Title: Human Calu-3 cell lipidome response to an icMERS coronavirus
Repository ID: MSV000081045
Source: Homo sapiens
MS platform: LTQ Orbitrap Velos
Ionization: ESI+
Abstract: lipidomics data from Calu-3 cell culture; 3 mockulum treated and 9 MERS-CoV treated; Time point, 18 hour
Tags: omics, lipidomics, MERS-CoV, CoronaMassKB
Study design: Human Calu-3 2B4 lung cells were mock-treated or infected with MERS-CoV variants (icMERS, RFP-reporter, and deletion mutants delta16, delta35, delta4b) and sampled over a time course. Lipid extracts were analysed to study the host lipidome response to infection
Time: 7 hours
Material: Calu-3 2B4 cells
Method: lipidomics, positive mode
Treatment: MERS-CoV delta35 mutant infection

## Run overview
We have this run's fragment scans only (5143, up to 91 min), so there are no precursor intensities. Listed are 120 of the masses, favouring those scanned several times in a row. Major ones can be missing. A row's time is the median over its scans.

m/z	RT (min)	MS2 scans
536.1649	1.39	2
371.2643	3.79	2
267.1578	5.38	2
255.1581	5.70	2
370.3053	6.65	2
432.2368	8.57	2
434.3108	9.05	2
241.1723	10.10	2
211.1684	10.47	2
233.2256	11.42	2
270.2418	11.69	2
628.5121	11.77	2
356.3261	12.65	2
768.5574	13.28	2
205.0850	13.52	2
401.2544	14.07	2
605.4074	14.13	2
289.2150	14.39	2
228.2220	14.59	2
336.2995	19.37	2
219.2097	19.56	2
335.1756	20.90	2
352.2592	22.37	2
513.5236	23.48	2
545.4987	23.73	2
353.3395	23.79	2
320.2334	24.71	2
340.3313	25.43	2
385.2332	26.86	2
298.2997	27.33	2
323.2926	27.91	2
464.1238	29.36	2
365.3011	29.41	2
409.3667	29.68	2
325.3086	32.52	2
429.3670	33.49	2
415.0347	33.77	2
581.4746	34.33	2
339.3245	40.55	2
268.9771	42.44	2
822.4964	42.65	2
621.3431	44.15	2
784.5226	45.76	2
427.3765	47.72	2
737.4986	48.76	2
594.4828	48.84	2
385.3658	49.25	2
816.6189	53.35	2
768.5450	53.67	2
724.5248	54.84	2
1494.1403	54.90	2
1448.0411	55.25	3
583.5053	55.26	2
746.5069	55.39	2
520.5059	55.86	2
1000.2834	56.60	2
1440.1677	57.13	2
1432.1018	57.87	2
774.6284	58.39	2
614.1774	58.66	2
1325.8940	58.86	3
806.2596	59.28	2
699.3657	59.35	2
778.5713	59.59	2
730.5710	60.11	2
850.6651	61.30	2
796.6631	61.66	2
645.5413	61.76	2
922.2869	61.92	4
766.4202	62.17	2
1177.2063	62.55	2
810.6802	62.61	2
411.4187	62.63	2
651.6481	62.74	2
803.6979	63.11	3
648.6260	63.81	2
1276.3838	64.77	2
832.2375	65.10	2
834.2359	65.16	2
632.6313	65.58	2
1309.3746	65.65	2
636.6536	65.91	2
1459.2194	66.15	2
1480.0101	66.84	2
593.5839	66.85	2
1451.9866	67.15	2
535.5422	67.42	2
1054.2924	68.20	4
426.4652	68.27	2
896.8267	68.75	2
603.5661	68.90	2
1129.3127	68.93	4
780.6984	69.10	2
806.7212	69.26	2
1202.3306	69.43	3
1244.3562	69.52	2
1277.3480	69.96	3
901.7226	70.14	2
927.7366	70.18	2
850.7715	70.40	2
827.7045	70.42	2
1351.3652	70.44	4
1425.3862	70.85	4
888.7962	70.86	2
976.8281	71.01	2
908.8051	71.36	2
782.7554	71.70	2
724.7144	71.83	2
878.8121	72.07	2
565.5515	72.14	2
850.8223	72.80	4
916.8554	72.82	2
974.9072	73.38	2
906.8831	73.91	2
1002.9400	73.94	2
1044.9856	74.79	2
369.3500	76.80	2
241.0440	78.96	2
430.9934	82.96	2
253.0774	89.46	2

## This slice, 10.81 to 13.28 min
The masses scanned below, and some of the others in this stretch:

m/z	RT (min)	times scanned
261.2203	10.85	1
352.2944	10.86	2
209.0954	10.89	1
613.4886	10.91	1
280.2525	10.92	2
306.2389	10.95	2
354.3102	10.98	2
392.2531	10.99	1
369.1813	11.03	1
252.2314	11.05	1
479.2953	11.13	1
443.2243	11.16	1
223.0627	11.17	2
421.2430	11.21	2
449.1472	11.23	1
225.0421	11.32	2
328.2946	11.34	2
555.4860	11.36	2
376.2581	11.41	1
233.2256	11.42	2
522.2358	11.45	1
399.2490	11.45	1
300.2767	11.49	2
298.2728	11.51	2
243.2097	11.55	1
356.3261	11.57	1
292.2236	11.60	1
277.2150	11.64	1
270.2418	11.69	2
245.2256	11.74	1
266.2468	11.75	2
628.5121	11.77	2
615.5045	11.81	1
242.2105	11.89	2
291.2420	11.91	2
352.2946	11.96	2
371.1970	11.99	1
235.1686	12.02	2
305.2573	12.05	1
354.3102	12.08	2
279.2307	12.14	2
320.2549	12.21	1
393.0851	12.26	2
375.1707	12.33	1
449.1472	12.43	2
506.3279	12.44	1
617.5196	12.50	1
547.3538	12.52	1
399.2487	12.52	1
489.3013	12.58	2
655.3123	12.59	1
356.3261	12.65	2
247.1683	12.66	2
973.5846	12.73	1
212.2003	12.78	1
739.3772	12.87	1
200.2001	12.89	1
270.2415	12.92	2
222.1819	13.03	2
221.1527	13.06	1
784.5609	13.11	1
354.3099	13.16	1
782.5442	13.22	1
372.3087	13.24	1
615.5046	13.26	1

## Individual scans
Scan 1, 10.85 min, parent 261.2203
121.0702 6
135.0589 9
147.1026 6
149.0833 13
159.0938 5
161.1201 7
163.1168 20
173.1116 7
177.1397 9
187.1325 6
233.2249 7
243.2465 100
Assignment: Ion formula probably C18H29O+. A better scan would help confirm this. Some main peaks are unassigned, so the spectrum may be mixed.

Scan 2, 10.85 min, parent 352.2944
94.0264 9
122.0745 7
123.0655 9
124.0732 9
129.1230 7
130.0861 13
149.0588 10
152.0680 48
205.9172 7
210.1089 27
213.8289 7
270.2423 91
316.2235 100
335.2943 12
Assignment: Ion formula probably C20H38N3O2+. A better scan would help confirm this.

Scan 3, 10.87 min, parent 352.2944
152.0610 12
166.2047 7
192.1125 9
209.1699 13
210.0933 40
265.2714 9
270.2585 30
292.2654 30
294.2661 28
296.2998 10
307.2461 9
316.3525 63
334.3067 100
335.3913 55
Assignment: Ion formula probably C20H38N3O2+. A better scan would help confirm this. Some main peaks are unassigned, so the spectrum may be mixed.

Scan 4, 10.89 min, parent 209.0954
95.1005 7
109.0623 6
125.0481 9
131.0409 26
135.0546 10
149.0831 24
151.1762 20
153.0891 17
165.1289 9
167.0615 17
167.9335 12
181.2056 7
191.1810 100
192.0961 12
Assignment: Ion formula C15H13O+; adduct and structure open. A better scan would help confirm this. Some main peaks are unassigned, so the spectrum may be mixed.

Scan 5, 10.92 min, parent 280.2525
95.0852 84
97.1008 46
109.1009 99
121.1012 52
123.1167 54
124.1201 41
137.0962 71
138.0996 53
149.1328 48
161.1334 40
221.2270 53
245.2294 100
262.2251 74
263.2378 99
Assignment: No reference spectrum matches. No confident formula.

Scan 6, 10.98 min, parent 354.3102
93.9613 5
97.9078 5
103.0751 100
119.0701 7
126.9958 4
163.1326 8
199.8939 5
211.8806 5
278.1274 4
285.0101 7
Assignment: Likely siloxane background ion. A better scan would help confirm this.

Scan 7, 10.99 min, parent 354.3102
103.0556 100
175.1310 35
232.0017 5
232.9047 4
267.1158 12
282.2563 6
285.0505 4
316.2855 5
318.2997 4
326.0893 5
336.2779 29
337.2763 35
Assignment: Likely siloxane background ion. A better scan would help confirm this.

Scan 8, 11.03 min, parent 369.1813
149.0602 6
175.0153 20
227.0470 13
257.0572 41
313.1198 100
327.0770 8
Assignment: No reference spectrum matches. Formula candidates: C19H30O5P+, score 0.55. Top candidate: [M+H]+ of C19H29O5P. If C19H30O5P+: fragments: 313.1198 C15H22O5P+, 257.0572 C11H14O5P+, 227.0470 C10H12O4P+, 175.0153 C6H8O4P+, 149.0602 C9H9O2+. Precursor loses C4H8 to 313.1198.

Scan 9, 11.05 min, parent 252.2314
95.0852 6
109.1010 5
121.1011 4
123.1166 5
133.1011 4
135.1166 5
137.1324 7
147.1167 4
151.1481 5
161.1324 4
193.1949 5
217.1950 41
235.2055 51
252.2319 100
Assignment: Ion formula C16H30NO+; adduct and structure open. Class: Fatty Acyls.
Peak assignments:
252.2319 C16H30NO+ precursor
235.2055 C16H27O+ loss of NH3
217.1950 C16H25+ loss of H2O + NH3
193.1949 C14H25+ loss of C2H5NO
151.1481 C11H19+ loss of C5H11NO
137.1324 C10H17+ loss of C6H13NO
135.1166 C10H15+ loss of C6H15NO
133.1011 C10H13+
123.1166 C9H15+ loss of C7H15NO
121.1011 C9H13+ loss of C7H17NO
109.1010 C8H13+ loss of C8H17NO
95.0852 C7H11+ loss of C9H19NO

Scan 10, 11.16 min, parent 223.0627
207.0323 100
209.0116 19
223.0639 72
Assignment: Likely siloxane background ion.

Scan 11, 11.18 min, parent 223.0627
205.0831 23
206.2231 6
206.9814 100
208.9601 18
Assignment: Likely siloxane background ion. A better scan would help confirm this.

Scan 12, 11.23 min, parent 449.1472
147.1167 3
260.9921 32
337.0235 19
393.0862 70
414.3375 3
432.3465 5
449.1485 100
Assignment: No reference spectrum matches. Formula candidates: C20H25N4O6S+, score 0.55. Top candidate: [M+H]+ of C20H24N4O6S. If C20H25N4O6S+: peaks explained: 393.0862 C16H17N4O6S+, 337.0235 C12H9N4O6S+, 260.9921 C6H5N4O6S+, 147.1167 C11H15+. Precursor loses C4H8 to 393.0862.

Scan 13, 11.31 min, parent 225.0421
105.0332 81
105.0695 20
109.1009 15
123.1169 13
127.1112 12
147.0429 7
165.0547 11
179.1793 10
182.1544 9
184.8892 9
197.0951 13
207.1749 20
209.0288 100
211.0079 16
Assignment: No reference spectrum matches. No confident formula. By mass alone: 105.0695 C8H9+.

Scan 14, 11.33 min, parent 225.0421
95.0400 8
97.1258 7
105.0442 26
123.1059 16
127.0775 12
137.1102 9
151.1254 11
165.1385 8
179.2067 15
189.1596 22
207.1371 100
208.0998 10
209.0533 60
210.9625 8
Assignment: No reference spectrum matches. No confident formula. By mass alone: 105.0442 C6H5N2+.

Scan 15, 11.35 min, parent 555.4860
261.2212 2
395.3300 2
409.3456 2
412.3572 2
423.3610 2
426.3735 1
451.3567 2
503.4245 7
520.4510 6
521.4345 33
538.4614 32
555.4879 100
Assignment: Ion formula probably C36H63N2O2+. A better scan would help confirm this.

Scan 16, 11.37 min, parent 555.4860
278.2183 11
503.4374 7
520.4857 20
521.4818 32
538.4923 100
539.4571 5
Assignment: Ion formula probably C36H63N2O2+. A better scan would help confirm this. Some main peaks are unassigned, so the spectrum may be mixed.

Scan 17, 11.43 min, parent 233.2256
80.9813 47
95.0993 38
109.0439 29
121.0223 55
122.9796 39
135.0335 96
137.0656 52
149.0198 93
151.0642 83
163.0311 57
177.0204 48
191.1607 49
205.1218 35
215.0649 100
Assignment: Ion formula C17H29+; adduct and structure open. A better scan would help confirm this. Some main peaks are unassigned, so the spectrum may be mixed.

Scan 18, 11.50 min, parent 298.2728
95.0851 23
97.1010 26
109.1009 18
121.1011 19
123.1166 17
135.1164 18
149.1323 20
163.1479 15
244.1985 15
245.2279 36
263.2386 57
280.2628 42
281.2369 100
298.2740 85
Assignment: Ion formula C18H36NO2+; adduct and structure open.
Peak assignments:
298.2740 C18H36NO2+ precursor
280.2628 C18H34NO+ loss of H2O
163.1479 C12H19+
149.1323 C11H17+
135.1164 C10H15+
123.1166 C9H15+ loss of C9H21NO2
121.1011 C9H13+
109.1009 C8H13+ loss of C10H23NO2
97.1010 C7H13+
95.0851 C7H11+

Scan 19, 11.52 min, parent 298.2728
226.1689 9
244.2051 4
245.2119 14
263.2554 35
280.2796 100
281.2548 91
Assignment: Ion formula probably C18H36NO2+. A better scan would help confirm this. Some main peaks are unassigned, so the spectrum may be mixed.

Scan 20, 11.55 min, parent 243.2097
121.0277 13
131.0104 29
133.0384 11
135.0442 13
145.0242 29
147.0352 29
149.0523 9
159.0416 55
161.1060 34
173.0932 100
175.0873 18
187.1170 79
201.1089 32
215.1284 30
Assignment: Ion formula C18H27+; adduct and structure open. A better scan would help confirm this. Some main peaks are unassigned, so the spectrum may be mixed.

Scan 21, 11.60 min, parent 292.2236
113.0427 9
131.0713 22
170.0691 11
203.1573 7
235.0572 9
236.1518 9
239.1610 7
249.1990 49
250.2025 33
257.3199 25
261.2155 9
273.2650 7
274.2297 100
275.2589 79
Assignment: Ion formula C16H31NNaO2+; adduct and structure open. This ion alone may not settle the call. Some main peaks are unassigned, so the spectrum may be mixed.

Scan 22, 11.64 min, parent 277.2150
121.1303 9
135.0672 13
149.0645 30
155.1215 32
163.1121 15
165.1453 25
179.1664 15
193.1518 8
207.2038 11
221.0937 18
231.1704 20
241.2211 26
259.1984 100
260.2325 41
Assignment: Ion formula C18H29O2+; adduct and structure open. A better scan would help confirm this. Some main peaks are unassigned, so the spectrum may be mixed.

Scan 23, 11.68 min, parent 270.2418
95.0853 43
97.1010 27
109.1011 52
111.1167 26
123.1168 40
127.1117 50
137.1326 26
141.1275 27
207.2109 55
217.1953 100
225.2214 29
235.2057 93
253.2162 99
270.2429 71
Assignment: Ion formula C16H32NO2+; adduct and structure open.
Peak assignments:
270.2429 C16H32NO2+ precursor
253.2162 C16H29O2+ loss of NH3
235.2057 C16H27O+ loss of H2O + NH3
225.2214 C15H29O+ loss of CH3NO
217.1953 C16H25+ loss of 2 H2O + NH3
207.2109 C15H27+ loss of CH5NO2
141.1275 C9H17O+ loss of C7H15NO
137.1326 C10H17+ loss of C6H15NO2
127.1117 C8H15O+ loss of C8H17NO
123.1168 C9H15+ loss of C7H17NO2
111.1167 C8H15+ loss of C8H17NO2
109.1011 C8H13+ loss of C8H19NO2
97.1010 C7H13+ loss of C9H19NO2
95.0853 C7H11+ loss of C9H21NO2

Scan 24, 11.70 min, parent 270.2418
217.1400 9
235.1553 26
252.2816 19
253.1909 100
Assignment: Ion formula C16H32NO2+; adduct and structure open. A better scan would help confirm this. Some main peaks are unassigned, so the spectrum may be mixed.

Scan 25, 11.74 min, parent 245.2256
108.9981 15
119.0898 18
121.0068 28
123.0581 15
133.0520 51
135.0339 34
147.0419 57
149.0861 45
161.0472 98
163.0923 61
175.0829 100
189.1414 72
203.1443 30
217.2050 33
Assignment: Ion formula C18H29+; adduct and structure open. A better scan would help confirm this. Some main peaks are unassigned, so the spectrum may be mixed.

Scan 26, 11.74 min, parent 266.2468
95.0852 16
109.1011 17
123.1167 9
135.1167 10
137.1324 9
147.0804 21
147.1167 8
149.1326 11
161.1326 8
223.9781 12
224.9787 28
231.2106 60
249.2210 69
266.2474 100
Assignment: Ion formula C17H32NO+; adduct and structure open.
Peak assignments:
266.2474 C17H32NO+ precursor
249.2210 C17H29O+ loss of NH3
231.2106 C17H27+ loss of H2O + NH3
149.1326 C11H17+ loss of C6H15NO
137.1324 C10H17+ loss of C7H15NO
135.1167 C10H15+ loss of C7H17NO
123.1167 C9H15+ loss of C8H17NO
109.1011 C8H13+ loss of C9H19NO
95.0852 C7H11+ loss of C10H21NO

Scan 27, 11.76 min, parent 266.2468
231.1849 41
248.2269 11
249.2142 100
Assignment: Ion formula probably C17H32NO+. Some main peaks are unassigned, so the spectrum may be mixed.

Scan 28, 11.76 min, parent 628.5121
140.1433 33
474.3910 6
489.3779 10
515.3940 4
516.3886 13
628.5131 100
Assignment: Formula only (level 4): ion C36H70NO7+; adduct uncertain.
Peak assignments:
628.5131 C36H70NO7+ precursor
516.3886 C28H54NO7+ loss of C8H16
515.3940 C29H55O7+ loss of C7H15N
489.3779 C27H53O7+ loss of C9H17N
140.1433 C9H18N+

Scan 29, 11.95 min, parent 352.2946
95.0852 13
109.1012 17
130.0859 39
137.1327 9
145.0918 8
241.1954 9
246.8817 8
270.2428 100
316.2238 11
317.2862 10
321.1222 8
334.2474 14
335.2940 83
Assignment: Ion formula probably C20H38N3O2+. A better scan would help confirm this.
Peak assignments:
335.2940 C20H37N3O+•
270.2428 C16H32NO2+ loss of C4H6N2
241.1954 C18H25+
137.1327 C10H17+
130.0859 C6H12NO2+
109.1012 C8H13+
95.0852 C7H11+

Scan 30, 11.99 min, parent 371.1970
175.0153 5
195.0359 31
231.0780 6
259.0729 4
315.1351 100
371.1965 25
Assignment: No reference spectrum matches. Formula candidates: C19H32O5P+, score 0.15. Precursor loses C4H8 to 315.1351.

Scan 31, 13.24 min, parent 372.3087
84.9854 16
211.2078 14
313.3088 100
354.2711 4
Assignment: Ion formula C21H42NO4+; adduct and structure open.
Peak assignments:
313.3088 C20H41O2+ loss of CHNO2

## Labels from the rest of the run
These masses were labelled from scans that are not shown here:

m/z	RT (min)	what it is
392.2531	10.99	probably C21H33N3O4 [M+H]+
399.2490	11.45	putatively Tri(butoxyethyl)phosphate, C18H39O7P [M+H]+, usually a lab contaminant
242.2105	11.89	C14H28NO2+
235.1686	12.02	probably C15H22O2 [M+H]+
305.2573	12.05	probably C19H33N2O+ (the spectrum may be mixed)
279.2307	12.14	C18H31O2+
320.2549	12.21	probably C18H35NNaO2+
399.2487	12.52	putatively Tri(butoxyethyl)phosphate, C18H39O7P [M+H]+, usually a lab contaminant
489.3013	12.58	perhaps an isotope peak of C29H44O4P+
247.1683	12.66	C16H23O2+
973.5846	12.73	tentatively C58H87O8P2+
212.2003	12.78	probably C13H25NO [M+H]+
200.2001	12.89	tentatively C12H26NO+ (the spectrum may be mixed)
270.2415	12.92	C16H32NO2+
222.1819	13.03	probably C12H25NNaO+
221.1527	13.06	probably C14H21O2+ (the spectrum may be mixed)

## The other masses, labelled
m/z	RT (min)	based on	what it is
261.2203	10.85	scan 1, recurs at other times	tentatively C18H29O+ (the spectrum may be mixed) (perhaps background, or a peak's tail)
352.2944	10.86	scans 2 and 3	tentatively C20H38N3O2+
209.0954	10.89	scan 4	probably C15H13O+ (the spectrum may be mixed)
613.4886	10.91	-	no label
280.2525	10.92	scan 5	no label
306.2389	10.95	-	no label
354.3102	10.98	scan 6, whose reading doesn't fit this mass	no label
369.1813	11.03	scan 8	no label
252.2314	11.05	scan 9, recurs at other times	C16H30NO+ (perhaps background, or a peak's tail)
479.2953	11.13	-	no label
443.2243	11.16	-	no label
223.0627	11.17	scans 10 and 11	probably a siloxane background ion
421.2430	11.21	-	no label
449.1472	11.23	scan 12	no label
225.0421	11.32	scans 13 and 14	no label
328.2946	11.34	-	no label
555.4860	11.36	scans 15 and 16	tentatively C36H63N2O2+
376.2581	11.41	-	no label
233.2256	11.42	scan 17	probably C17H29+ (the spectrum may be mixed)
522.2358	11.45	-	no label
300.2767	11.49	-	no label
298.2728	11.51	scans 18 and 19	C18H36NO2+
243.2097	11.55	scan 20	probably C18H27+ (the spectrum may be mixed)
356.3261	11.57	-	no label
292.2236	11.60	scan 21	probably C16H31NNaO2+ (the spectrum may be mixed)
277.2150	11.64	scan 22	probably C18H29O2+ (the spectrum may be mixed)
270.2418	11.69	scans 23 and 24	C16H32NO2+
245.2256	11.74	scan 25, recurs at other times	probably C18H29+ (the spectrum may be mixed) (perhaps background, or a peak's tail)
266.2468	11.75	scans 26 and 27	C17H32NO+
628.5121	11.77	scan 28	C36H70NO7+
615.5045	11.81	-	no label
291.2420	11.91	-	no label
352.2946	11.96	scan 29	tentatively C20H38N3O2+
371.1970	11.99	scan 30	no label
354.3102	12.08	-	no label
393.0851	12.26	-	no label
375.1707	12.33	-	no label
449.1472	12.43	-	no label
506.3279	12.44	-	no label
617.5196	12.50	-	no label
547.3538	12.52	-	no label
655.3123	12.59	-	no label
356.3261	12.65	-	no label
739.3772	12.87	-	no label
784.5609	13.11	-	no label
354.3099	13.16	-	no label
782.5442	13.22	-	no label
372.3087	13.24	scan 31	C21H42NO4+
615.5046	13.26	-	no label